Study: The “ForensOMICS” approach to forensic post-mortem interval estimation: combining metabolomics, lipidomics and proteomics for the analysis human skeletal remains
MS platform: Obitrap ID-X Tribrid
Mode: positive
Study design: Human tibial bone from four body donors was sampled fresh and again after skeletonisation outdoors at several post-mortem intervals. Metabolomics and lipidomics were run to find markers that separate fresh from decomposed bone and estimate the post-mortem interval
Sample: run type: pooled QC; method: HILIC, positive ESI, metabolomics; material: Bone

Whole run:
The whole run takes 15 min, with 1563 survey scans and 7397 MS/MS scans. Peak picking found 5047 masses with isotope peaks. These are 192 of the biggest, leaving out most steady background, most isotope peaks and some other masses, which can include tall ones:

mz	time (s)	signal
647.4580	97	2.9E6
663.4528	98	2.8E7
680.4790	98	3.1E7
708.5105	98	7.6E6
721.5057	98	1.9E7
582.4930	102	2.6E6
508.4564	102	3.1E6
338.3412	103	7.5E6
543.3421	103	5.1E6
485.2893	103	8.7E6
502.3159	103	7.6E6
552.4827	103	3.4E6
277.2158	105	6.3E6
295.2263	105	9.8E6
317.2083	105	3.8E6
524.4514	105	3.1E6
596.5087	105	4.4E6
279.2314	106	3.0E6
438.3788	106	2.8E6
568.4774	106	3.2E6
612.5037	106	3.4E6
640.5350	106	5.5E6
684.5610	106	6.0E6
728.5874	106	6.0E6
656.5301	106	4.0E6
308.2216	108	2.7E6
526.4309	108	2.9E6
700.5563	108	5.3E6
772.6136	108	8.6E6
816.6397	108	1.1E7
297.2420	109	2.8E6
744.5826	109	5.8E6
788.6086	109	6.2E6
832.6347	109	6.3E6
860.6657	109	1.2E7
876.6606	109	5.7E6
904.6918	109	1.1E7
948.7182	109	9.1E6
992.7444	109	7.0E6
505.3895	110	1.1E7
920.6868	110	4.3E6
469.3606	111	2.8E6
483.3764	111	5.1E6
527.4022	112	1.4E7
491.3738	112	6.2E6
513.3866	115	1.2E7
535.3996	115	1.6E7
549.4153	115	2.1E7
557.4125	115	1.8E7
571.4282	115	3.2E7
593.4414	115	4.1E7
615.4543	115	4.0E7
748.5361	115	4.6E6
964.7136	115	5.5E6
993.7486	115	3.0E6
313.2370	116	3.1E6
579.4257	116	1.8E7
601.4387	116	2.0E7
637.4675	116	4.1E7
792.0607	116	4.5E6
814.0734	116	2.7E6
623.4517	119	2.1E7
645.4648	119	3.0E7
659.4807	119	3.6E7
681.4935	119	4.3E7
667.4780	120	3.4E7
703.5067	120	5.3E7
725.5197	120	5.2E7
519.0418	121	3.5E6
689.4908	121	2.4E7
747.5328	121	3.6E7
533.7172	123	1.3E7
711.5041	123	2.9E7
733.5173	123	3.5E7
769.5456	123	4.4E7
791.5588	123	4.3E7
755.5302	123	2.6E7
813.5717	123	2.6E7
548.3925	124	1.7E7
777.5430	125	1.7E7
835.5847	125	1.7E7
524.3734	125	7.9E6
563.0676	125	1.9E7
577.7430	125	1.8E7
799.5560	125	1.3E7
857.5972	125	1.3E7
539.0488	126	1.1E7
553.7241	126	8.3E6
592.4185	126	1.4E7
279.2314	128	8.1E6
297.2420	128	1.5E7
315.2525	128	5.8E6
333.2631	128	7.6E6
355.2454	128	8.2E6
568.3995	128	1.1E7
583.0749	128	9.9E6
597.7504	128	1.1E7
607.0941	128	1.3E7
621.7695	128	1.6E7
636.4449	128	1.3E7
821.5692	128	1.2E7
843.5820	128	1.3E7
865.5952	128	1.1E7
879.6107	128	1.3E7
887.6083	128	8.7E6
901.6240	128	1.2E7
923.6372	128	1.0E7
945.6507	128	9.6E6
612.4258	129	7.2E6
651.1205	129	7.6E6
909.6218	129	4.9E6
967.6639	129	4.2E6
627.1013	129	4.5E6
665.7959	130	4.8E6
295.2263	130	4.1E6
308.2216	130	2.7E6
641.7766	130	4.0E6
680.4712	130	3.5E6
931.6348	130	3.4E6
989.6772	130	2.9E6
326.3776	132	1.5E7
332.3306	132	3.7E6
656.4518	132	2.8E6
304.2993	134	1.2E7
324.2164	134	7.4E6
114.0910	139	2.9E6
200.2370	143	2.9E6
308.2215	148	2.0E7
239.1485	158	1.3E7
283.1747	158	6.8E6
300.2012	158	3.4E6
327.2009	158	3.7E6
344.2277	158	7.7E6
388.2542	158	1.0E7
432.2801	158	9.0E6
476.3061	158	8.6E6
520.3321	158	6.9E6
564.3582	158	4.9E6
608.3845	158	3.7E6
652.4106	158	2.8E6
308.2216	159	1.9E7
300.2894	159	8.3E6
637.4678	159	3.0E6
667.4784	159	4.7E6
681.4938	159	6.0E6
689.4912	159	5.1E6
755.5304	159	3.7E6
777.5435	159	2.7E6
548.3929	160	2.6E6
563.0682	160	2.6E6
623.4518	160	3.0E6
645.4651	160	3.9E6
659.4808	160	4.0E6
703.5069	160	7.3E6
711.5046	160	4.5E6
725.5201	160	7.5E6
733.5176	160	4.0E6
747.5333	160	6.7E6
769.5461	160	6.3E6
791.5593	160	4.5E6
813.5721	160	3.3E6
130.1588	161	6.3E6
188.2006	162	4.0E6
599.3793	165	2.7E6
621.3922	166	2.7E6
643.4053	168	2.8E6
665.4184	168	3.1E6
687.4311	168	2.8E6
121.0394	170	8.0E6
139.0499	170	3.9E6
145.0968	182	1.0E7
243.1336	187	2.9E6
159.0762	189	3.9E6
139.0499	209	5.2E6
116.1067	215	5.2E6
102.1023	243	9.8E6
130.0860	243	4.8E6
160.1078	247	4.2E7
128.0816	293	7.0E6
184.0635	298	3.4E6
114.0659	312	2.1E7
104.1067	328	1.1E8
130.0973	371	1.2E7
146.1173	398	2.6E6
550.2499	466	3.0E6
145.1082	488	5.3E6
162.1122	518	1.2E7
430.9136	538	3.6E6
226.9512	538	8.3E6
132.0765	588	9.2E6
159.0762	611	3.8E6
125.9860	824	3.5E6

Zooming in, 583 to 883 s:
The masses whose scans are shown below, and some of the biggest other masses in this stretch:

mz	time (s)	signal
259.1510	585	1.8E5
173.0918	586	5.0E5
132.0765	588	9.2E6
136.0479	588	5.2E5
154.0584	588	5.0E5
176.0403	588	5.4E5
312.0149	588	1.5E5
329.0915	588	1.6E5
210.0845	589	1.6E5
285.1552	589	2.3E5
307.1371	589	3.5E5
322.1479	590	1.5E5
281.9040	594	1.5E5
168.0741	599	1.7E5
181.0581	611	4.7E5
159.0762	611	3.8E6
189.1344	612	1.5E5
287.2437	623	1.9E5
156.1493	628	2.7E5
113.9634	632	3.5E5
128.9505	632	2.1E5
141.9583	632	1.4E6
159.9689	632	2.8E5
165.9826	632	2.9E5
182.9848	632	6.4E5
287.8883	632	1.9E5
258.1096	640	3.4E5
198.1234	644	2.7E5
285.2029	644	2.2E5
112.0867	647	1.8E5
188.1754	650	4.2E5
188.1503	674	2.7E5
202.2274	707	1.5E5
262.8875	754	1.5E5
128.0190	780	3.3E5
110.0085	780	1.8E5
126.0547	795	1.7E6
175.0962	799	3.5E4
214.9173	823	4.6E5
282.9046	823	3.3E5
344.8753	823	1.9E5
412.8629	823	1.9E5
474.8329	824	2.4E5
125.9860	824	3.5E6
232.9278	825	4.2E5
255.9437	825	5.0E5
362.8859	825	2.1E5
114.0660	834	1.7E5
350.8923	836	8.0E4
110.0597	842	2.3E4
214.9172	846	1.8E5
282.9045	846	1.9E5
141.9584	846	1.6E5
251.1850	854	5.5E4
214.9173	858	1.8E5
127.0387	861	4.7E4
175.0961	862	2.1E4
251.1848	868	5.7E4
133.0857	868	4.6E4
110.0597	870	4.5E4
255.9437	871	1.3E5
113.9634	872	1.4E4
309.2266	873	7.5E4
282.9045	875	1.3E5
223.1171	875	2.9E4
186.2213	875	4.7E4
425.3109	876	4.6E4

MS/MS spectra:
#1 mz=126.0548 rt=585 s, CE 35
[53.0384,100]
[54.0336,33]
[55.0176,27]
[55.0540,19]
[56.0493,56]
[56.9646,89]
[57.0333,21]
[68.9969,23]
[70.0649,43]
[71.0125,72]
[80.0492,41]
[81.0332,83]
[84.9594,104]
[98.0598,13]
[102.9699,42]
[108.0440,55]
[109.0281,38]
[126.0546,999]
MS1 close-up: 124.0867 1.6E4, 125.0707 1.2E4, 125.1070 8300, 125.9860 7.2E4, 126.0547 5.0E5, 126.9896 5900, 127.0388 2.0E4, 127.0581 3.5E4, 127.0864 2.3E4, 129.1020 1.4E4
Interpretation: Ion C6H8NO2+, likely [M+H]+ of C6H7NO2; structure open. Estimated probability 0.80.
Chance of each structure for C6H7NO2 [M+H]+:
- 9% 7-methyl-4H-1,4-oxazepin-5-one, CC1=CC(=O)NC=CO1
- 6% 2-methyl-4H-1,4-oxazepin-5-one, CC1=CNC(=O)C=CO1
- 4% Cc1occc(=O)c1N (in silico)
- 3% 2-methyl-1,4-oxazepin-6-ol, CC1=CN=CC(O)=CO1
- 3% Cc1c(N)occc1=O (in silico)
- 75% something else
Assigned peaks:
- 53.0384 = C4H5+ loss of C2H3NO2
- 54.0336 = C3H4N+ loss of C3H4O2
- 55.0176 = C3H3O+ loss of C3H5NO
- 55.0540 = C4H7+ loss of C2HNO2
- 56.0493 = C3H6N+ loss of C3H2O2
- 57.0333 = C3H5O+ loss of C3H3NO
- 68.9969 = C3HO2+ loss of C3H7N
- 70.0649 = C4H8N+ loss of C2O2
- 71.0125 = C3H3O2+ loss of C3H5N
- 80.0492 = C5H6N+ loss of CH2O2
- 81.0332 = C5H5O+ loss of CH3NO
- 98.0598 = C5H8NO+ loss of CO
- 108.0440 = C6H6NO+ loss of H2O
- 109.0281 = C6H5O2+ loss of NH3
- 126.0546 = precursor

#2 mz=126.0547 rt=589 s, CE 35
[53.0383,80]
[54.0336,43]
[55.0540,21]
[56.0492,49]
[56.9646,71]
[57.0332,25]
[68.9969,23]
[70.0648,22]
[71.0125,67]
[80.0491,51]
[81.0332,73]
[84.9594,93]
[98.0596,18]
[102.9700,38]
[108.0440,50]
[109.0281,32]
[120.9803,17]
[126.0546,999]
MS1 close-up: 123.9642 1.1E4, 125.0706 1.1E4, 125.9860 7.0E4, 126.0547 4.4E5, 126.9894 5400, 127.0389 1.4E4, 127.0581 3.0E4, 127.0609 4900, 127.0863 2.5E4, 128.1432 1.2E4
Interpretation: Ion C6H8NO2+, likely [M+H]+ of C6H7NO2; structure open. Estimated probability 0.80.
Chance of each structure for C6H7NO2 [M+H]+:
- 9% 7-methyl-4H-1,4-oxazepin-5-one, CC1=CC(=O)NC=CO1
- 6% 2-methyl-4H-1,4-oxazepin-5-one, CC1=CNC(=O)C=CO1
- 4% Cc1occc(=O)c1N (in silico)
- 3% 2-methyl-1,4-oxazepin-6-ol, CC1=CN=CC(O)=CO1
- 3% Cc1c(N)occc1=O (in silico)
- 75% something else
Assigned peaks:
- 53.0383 = C4H5+ loss of C2H3NO2
- 54.0336 = C3H4N+ loss of C3H4O2
- 55.0540 = C4H7+ loss of C2HNO2
- 56.0492 = C3H6N+ loss of C3H2O2
- 57.0332 = C3H5O+ loss of C3H3NO
- 68.9969 = C3HO2+ loss of C3H7N
- 70.0648 = C4H8N+ loss of C2O2
- 71.0125 = C3H3O2+ loss of C3H5N
- 80.0491 = C5H6N+ loss of CH2O2
- 81.0332 = C5H5O+ loss of CH3NO
- 98.0596 = C5H8NO+ loss of CO
- 108.0440 = C6H6NO+ loss of H2O
- 109.0281 = C6H5O2+ loss of NH3
- 126.0546 = precursor

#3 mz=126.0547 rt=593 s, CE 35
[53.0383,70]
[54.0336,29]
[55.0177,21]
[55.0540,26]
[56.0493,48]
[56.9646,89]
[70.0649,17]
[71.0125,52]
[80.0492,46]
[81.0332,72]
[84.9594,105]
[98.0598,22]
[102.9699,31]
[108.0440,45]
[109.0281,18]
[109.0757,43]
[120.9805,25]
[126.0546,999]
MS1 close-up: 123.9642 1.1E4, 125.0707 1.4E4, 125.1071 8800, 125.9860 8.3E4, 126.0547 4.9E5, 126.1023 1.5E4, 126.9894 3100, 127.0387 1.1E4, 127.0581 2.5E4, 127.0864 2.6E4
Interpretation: Ion C6H8NO2+, likely [M+H]+ of C6H7NO2; structure open. Estimated probability 0.80.
Chance of each structure for C6H7NO2 [M+H]+:
- 9% 7-methyl-4H-1,4-oxazepin-5-one, CC1=CC(=O)NC=CO1
- 6% 2-methyl-4H-1,4-oxazepin-5-one, CC1=CNC(=O)C=CO1
- 4% Cc1occc(=O)c1N (in silico)
- 3% 2-methyl-1,4-oxazepin-6-ol, CC1=CN=CC(O)=CO1
- 3% Cc1c(N)occc1=O (in silico)
- 75% something else
Assigned peaks:
- 53.0383 = C4H5+ loss of C2H3NO2
- 54.0336 = C3H4N+ loss of C3H4O2
- 55.0177 = C3H3O+ loss of C3H5NO
- 55.0540 = C4H7+ loss of C2HNO2
- 56.0493 = C3H6N+ loss of C3H2O2
- 70.0649 = C4H8N+ loss of C2O2
- 71.0125 = C3H3O2+ loss of C3H5N
- 80.0492 = C5H6N+ loss of CH2O2
- 81.0332 = C5H5O+ loss of CH3NO
- 98.0598 = C5H8NO+ loss of CO
- 108.0440 = C6H6NO+ loss of H2O
- 109.0281 = C6H5O2+ loss of NH3
- 126.0546 = precursor

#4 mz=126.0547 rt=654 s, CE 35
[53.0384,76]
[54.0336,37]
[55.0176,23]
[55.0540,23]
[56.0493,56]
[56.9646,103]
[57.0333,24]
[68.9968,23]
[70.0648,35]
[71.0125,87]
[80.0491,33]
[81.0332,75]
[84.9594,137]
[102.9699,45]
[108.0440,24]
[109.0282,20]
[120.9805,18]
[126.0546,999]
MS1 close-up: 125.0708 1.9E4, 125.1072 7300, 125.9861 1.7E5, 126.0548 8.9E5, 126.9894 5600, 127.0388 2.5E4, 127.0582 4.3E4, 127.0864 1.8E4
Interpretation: Ion C6H8NO2+, likely [M+H]+ of C6H7NO2; structure open. Estimated probability 0.80.
Chance of each structure for C6H7NO2 [M+H]+:
- 9% 7-methyl-4H-1,4-oxazepin-5-one, CC1=CC(=O)NC=CO1
- 6% 2-methyl-4H-1,4-oxazepin-5-one, CC1=CNC(=O)C=CO1
- 4% Cc1occc(=O)c1N (in silico)
- 3% 2-methyl-1,4-oxazepin-6-ol, CC1=CN=CC(O)=CO1
- 3% Cc1c(N)occc1=O (in silico)
- 75% something else
Assigned peaks:
- 53.0384 = C4H5+ loss of C2H3NO2
- 54.0336 = C3H4N+ loss of C3H4O2
- 55.0176 = C3H3O+ loss of C3H5NO
- 55.0540 = C4H7+ loss of C2HNO2
- 56.0493 = C3H6N+ loss of C3H2O2
- 57.0333 = C3H5O+ loss of C3H3NO
- 68.9968 = C3HO2+ loss of C3H7N
- 70.0648 = C4H8N+ loss of C2O2
- 71.0125 = C3H3O2+ loss of C3H5N
- 80.0491 = C5H6N+ loss of CH2O2
- 81.0332 = C5H5O+ loss of CH3NO
- 108.0440 = C6H6NO+ loss of H2O
- 109.0282 = C6H5O2+ loss of NH3
- 126.0546 = precursor

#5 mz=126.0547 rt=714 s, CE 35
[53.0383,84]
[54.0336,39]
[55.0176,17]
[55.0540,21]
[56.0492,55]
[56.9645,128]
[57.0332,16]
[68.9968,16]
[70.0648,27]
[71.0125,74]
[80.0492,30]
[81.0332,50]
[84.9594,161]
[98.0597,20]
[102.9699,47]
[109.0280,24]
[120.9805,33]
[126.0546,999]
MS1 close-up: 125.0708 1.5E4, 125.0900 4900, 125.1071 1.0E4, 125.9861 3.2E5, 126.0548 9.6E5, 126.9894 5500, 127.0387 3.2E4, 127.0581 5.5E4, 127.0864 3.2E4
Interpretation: Ion C6H8NO2+, likely [M+H]+ of C6H7NO2; structure open. Estimated probability 0.80.
Chance of each structure for C6H7NO2 [M+H]+:
- 9% 7-methyl-4H-1,4-oxazepin-5-one, CC1=CC(=O)NC=CO1
- 6% 2-methyl-4H-1,4-oxazepin-5-one, CC1=CNC(=O)C=CO1
- 4% Cc1occc(=O)c1N (in silico)
- 3% 2-methyl-1,4-oxazepin-6-ol, CC1=CN=CC(O)=CO1
- 3% Cc1c(N)occc1=O (in silico)
- 75% something else
Assigned peaks:
- 53.0383 = C4H5+ loss of C2H3NO2
- 54.0336 = C3H4N+ loss of C3H4O2
- 55.0176 = C3H3O+ loss of C3H5NO
- 55.0540 = C4H7+ loss of C2HNO2
- 56.0492 = C3H6N+ loss of C3H2O2
- 57.0332 = C3H5O+ loss of C3H3NO
- 68.9968 = C3HO2+ loss of C3H7N
- 70.0648 = C4H8N+ loss of C2O2
- 71.0125 = C3H3O2+ loss of C3H5N
- 80.0492 = C5H6N+ loss of CH2O2
- 81.0332 = C5H5O+ loss of CH3NO
- 98.0597 = C5H8NO+ loss of CO
- 109.0280 = C6H5O2+ loss of NH3
- 126.0546 = precursor

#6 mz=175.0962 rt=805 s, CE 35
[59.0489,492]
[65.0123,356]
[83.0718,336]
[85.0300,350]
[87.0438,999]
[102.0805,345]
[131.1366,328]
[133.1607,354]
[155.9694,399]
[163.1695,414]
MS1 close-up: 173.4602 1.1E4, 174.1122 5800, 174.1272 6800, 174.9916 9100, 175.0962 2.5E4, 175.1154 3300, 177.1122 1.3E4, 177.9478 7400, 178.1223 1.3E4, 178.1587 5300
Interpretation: Best ion formula, uncertain: C8H15O4+. Much of the strong signal is not assigned to this ion.

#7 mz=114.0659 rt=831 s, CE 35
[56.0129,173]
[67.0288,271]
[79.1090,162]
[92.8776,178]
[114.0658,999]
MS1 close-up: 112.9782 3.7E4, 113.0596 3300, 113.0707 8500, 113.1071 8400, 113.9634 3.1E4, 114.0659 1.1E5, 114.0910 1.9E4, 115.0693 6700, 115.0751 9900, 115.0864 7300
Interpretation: Ion formula C4H8N3O+; adduct and structure open. Estimated probability 0.94.
Assigned peaks:
- 56.0129 = C2H2NO+ loss of C2H6N2
- 67.0288 = C3H3N2+ loss of CH5NO
- 114.0658 = precursor

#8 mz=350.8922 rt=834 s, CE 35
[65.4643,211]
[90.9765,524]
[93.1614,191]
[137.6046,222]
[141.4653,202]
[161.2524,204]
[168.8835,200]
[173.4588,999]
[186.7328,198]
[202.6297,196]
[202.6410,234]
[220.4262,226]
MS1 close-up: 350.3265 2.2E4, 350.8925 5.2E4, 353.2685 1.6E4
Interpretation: Likely inorganic or metal-containing ion. This scan alone may not settle the call. Estimated probability 0.78.

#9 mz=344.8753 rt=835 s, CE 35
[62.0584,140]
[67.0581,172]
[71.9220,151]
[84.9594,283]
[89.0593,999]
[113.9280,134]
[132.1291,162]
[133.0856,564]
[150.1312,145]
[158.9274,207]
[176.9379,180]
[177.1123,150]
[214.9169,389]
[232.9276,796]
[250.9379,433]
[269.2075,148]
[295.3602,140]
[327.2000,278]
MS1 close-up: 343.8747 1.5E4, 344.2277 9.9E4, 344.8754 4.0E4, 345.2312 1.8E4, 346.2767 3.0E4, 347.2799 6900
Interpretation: Likely inorganic or metal-containing ion. Estimated probability 0.80. The spectrum may be mixed.

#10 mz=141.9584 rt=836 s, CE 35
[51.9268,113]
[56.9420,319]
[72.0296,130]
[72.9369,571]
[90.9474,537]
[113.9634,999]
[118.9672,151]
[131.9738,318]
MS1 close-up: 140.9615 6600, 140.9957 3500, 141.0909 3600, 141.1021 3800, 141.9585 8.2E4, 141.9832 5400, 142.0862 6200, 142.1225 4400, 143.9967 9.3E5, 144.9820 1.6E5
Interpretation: Likely inorganic or metal-containing ion. Estimated probability 0.80.

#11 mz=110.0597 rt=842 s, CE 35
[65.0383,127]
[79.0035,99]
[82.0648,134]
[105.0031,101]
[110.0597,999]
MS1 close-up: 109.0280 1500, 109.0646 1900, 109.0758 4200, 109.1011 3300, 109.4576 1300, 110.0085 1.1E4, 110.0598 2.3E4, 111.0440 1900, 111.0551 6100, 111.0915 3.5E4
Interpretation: Ion formula C6H8NO+; adduct and structure open. Estimated probability 0.96.
Assigned peaks:
- 65.0383 = C5H5+ loss of CH3NO
- 82.0648 = C5H8N+ loss of CO
- 110.0597 = precursor

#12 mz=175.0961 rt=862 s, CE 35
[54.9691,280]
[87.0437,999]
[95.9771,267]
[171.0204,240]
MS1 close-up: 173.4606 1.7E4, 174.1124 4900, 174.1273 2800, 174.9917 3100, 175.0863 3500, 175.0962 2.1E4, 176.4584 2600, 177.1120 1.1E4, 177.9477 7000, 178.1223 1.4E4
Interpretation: Best ion formula, uncertain: C8H15O4+. Estimated probability 0.89.
Assigned peaks:
- 87.0437 = C4H7O2+ loss of C4H8O2

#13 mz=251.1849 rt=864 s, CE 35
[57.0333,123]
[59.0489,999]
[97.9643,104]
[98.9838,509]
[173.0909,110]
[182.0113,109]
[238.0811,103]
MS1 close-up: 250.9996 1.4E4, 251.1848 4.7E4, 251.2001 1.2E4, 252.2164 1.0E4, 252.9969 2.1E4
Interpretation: Ion C12H27O5+, likely [M+H]+ of C12H26O5; structure open. Estimated probability 0.92. Class: Organooxygen compounds.
Chance of each structure for C12H26O5 [M+H]+:
- 46% Tetrapropylene glycol, CC(O)COC(C)COC(C)COC(C)CO
- 10% 3-[3-[3-(3-hydroxypropoxy)propoxy]propoxy]propan-1-ol, OCCCOCCCOCCCOCCCO
- 6% CC(O)COCC(C)OC(C)COCC(C)O
- 6% CC(O)COC(C)COCC(C)OCC(C)O
- 6% 1-[2-[2-(2-hydroxypropoxy)propoxy]propoxy]propan-2-ol, CC(O)COCC(C)OCC(C)OCC(C)O
- 26% something else
Assigned peaks:
- 57.0333 = C3H5O+
- 59.0489 = C3H7O+

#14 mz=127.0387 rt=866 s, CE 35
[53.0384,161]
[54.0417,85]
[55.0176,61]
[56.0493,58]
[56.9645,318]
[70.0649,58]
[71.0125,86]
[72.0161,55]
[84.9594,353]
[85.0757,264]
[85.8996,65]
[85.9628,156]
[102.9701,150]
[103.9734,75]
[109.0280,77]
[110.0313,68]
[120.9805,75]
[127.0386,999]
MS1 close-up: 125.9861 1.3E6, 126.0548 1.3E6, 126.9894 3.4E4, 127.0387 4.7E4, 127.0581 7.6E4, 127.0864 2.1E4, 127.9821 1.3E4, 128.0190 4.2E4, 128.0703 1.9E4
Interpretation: Precursor loses C2H2O3 to 53.0384. The spectrum may be mixed.

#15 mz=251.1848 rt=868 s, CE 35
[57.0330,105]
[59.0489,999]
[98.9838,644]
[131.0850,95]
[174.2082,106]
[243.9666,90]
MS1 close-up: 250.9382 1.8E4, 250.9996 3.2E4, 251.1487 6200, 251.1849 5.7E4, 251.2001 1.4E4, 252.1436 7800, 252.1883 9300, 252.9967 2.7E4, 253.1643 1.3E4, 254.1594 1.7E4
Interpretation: Ion C12H27O5+, likely [M+H]+ of C12H26O5; structure open. Estimated probability 0.94. Class: Organooxygen compounds.
Chance of each structure for C12H26O5 [M+H]+:
- 46% Tetrapropylene glycol, CC(O)COC(C)COC(C)COC(C)CO
- 10% 3-[3-[3-(3-hydroxypropoxy)propoxy]propoxy]propan-1-ol, OCCCOCCCOCCCOCCCO
- 6% CC(O)COCC(C)OC(C)COCC(C)O
- 6% CC(O)COC(C)COCC(C)OCC(C)O
- 6% 1-[2-[2-(2-hydroxypropoxy)propoxy]propoxy]propan-2-ol, CC(O)COCC(C)OCC(C)OCC(C)O
- 26% something else
Assigned peaks:
- 57.0330 = C3H5O+
- 59.0489 = C3H7O+
- 131.0850 = C10H11+

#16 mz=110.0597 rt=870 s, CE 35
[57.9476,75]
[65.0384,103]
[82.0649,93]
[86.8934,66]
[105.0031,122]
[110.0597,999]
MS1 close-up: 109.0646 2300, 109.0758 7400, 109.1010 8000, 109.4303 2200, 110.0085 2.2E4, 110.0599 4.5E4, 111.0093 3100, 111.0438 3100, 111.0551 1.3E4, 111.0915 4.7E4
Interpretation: Best ion formula, uncertain: C6H8NO+.

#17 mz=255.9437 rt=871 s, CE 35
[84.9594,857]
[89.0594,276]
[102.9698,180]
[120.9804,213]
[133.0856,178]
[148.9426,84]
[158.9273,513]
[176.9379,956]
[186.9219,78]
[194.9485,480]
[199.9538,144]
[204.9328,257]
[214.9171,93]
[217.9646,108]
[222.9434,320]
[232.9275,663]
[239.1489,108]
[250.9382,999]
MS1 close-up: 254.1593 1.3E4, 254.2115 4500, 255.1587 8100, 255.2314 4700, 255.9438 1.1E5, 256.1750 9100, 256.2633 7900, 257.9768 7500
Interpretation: Likely inorganic or metal-containing ion. Estimated probability 0.80.

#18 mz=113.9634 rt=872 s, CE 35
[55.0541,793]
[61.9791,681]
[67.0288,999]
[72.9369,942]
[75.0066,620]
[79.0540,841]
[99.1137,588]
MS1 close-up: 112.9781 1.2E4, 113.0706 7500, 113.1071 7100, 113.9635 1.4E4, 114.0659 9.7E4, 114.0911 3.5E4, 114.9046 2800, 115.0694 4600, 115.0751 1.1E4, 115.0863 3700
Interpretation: Likely iron adduct ion: FeC2H4NO+. This scan alone may not settle the call. Estimated probability 0.95. The spectrum may be mixed.

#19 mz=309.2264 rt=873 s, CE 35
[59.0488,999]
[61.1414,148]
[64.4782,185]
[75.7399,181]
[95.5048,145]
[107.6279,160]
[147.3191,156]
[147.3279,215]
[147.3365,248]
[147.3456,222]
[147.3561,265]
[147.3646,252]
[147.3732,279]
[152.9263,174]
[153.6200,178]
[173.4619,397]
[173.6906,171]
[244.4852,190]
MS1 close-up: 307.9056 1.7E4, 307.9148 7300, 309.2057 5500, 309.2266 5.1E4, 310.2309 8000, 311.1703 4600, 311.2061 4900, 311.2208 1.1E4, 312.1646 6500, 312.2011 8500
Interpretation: Best ion formula, uncertain: C15H33O6+. This scan alone may not settle the call. Much of the strong signal is not assigned to this ion.

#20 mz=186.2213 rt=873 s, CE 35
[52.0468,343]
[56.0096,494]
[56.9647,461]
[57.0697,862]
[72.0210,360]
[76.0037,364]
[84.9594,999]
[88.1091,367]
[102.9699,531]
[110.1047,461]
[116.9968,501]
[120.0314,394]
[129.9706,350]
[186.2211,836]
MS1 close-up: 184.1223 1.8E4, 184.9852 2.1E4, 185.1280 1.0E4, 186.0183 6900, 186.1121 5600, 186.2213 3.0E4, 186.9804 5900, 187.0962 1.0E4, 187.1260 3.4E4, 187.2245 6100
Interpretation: Best ion formula, uncertain: C12H28N+. This scan alone may not settle the call. Much of the strong signal is not assigned to this ion.

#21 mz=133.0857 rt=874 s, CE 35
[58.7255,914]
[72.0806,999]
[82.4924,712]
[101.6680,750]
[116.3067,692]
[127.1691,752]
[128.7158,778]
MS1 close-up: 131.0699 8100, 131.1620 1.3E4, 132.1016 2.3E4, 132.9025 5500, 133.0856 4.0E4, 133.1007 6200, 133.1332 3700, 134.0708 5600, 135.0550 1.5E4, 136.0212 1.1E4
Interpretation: Ion formula C6H13O3+; adduct and structure open. This scan alone may not settle the call. Much of the strong signal is not assigned to this ion.

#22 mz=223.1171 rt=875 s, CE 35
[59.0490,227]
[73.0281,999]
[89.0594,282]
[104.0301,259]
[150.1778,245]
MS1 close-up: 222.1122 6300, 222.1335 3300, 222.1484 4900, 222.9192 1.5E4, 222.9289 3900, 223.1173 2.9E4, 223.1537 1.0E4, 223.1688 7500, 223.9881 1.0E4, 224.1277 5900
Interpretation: Ion formula C9H19O6+; adduct and structure open. Estimated probability 0.93.
Assigned peaks:
- 59.0490 = C3H7O+
- 73.0281 = C3H5O2+
- 89.0594 = C4H9O2+

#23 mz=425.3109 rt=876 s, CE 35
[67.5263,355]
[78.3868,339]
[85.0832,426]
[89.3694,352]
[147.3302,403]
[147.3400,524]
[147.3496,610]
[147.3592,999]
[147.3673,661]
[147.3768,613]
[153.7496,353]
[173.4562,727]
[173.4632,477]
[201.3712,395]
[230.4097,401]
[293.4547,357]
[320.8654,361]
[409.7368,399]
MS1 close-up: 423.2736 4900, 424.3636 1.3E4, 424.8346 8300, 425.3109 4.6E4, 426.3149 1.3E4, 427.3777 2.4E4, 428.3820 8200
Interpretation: Best ion formula, uncertain: C21H45O8+. This scan alone may not settle the call. Much of the strong signal is not assigned to this ion.

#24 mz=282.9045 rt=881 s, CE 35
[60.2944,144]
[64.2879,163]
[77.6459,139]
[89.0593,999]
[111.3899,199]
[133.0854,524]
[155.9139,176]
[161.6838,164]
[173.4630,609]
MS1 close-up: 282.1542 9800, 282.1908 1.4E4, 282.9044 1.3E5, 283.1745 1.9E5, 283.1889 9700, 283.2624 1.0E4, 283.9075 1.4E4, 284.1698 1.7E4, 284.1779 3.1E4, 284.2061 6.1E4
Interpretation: Likely inorganic or metal-containing ion. This scan alone may not settle the call. Estimated probability 0.78. The spectrum may be mixed.

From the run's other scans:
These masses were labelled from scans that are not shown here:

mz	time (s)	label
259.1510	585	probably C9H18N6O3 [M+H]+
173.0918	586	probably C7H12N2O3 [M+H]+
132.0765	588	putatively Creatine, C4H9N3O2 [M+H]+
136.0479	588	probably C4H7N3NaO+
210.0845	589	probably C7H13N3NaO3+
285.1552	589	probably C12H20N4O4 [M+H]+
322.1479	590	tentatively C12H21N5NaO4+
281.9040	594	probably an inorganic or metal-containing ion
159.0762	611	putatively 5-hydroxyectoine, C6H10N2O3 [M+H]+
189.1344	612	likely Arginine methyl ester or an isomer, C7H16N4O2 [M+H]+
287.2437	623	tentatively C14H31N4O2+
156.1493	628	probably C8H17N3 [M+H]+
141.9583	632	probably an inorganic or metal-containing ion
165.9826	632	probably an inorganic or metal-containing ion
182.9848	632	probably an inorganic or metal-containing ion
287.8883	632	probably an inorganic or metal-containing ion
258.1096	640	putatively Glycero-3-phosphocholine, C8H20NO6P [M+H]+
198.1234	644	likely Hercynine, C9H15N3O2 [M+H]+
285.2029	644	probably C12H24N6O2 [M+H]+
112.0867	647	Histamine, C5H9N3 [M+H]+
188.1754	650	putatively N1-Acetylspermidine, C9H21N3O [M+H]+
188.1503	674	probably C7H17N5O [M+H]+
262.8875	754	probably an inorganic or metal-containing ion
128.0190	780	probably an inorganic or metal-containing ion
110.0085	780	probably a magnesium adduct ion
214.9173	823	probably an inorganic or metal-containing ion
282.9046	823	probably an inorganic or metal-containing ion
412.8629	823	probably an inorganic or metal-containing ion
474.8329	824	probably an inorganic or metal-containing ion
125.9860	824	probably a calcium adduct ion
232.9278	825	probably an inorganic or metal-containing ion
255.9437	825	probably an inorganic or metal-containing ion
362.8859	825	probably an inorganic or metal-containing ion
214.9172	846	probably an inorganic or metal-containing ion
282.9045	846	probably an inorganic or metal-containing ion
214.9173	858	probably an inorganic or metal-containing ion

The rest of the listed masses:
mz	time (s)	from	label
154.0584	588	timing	probably [M+Na]+ of the molecule that gives 132.0765 (putatively Creatine)
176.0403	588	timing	probably [M+2Na-H]+ of the molecule that gives 132.0765 (putatively Creatine)
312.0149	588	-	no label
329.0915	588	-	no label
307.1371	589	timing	probably [M+Na]+ of the molecule that gives 285.1552 (C12H20N4O4)
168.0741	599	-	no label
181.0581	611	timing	probably [M+Na]+ of the molecule that gives 159.0762 (putatively 5-hydroxyectoine)
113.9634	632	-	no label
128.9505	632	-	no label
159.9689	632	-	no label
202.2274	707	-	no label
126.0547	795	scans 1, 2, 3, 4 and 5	probably C6H7NO2 [M+H]+
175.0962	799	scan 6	tentatively C8H15O4+ (the spectrum may be mixed)
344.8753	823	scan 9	probably an inorganic or metal-containing ion
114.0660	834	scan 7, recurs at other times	C4H8N3O+ (perhaps background, or a peak's tail)
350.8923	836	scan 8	probably an inorganic or metal-containing ion
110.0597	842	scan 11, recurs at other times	C6H8NO+ (perhaps background, or a peak's tail)
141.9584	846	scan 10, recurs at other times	probably an inorganic or metal-containing ion (perhaps background, or a peak's tail)
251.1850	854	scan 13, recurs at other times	probably C12H26O5 [M+H]+ (perhaps background, or a peak's tail)
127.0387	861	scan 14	no label
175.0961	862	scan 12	tentatively C8H15O4+
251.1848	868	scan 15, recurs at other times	probably C12H26O5 [M+H]+ (perhaps background, or a peak's tail)
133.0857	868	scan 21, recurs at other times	probably C6H13O3+ (the spectrum may be mixed) (perhaps background, or a peak's tail)
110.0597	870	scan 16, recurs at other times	tentatively C6H8NO+ (perhaps background, or a peak's tail)
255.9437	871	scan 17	probably an inorganic or metal-containing ion
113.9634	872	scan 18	probably an iron adduct ion
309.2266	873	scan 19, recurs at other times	tentatively C15H33O6+ (the spectrum may be mixed) (perhaps background, or a peak's tail)
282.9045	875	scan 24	probably an inorganic or metal-containing ion
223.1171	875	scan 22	C9H19O6+
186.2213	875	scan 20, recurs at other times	tentatively C12H28N+ (the spectrum may be mixed) (perhaps background, or a peak's tail)
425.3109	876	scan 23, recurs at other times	tentatively C21H45O8+ (the spectrum may be mixed) (perhaps background, or a peak's tail)

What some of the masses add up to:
- At 588 s, 3 masses probably come from one molecule, putatively Creatine (C4H9N3O2): 132.0765 [M+H]+, 154.0584 [M+Na]+ and 176.0403 [M+2Na-H]+.
- At 589 s, 2 masses probably come from one molecule, C12H20N4O4: 285.1552 [M+H]+ and 307.1371 [M+Na]+.
- At 611 s, 2 masses probably come from one molecule, putatively 5-hydroxyectoine (C6H10N2O3): 159.0762 [M+H]+ and 181.0581 [M+Na]+.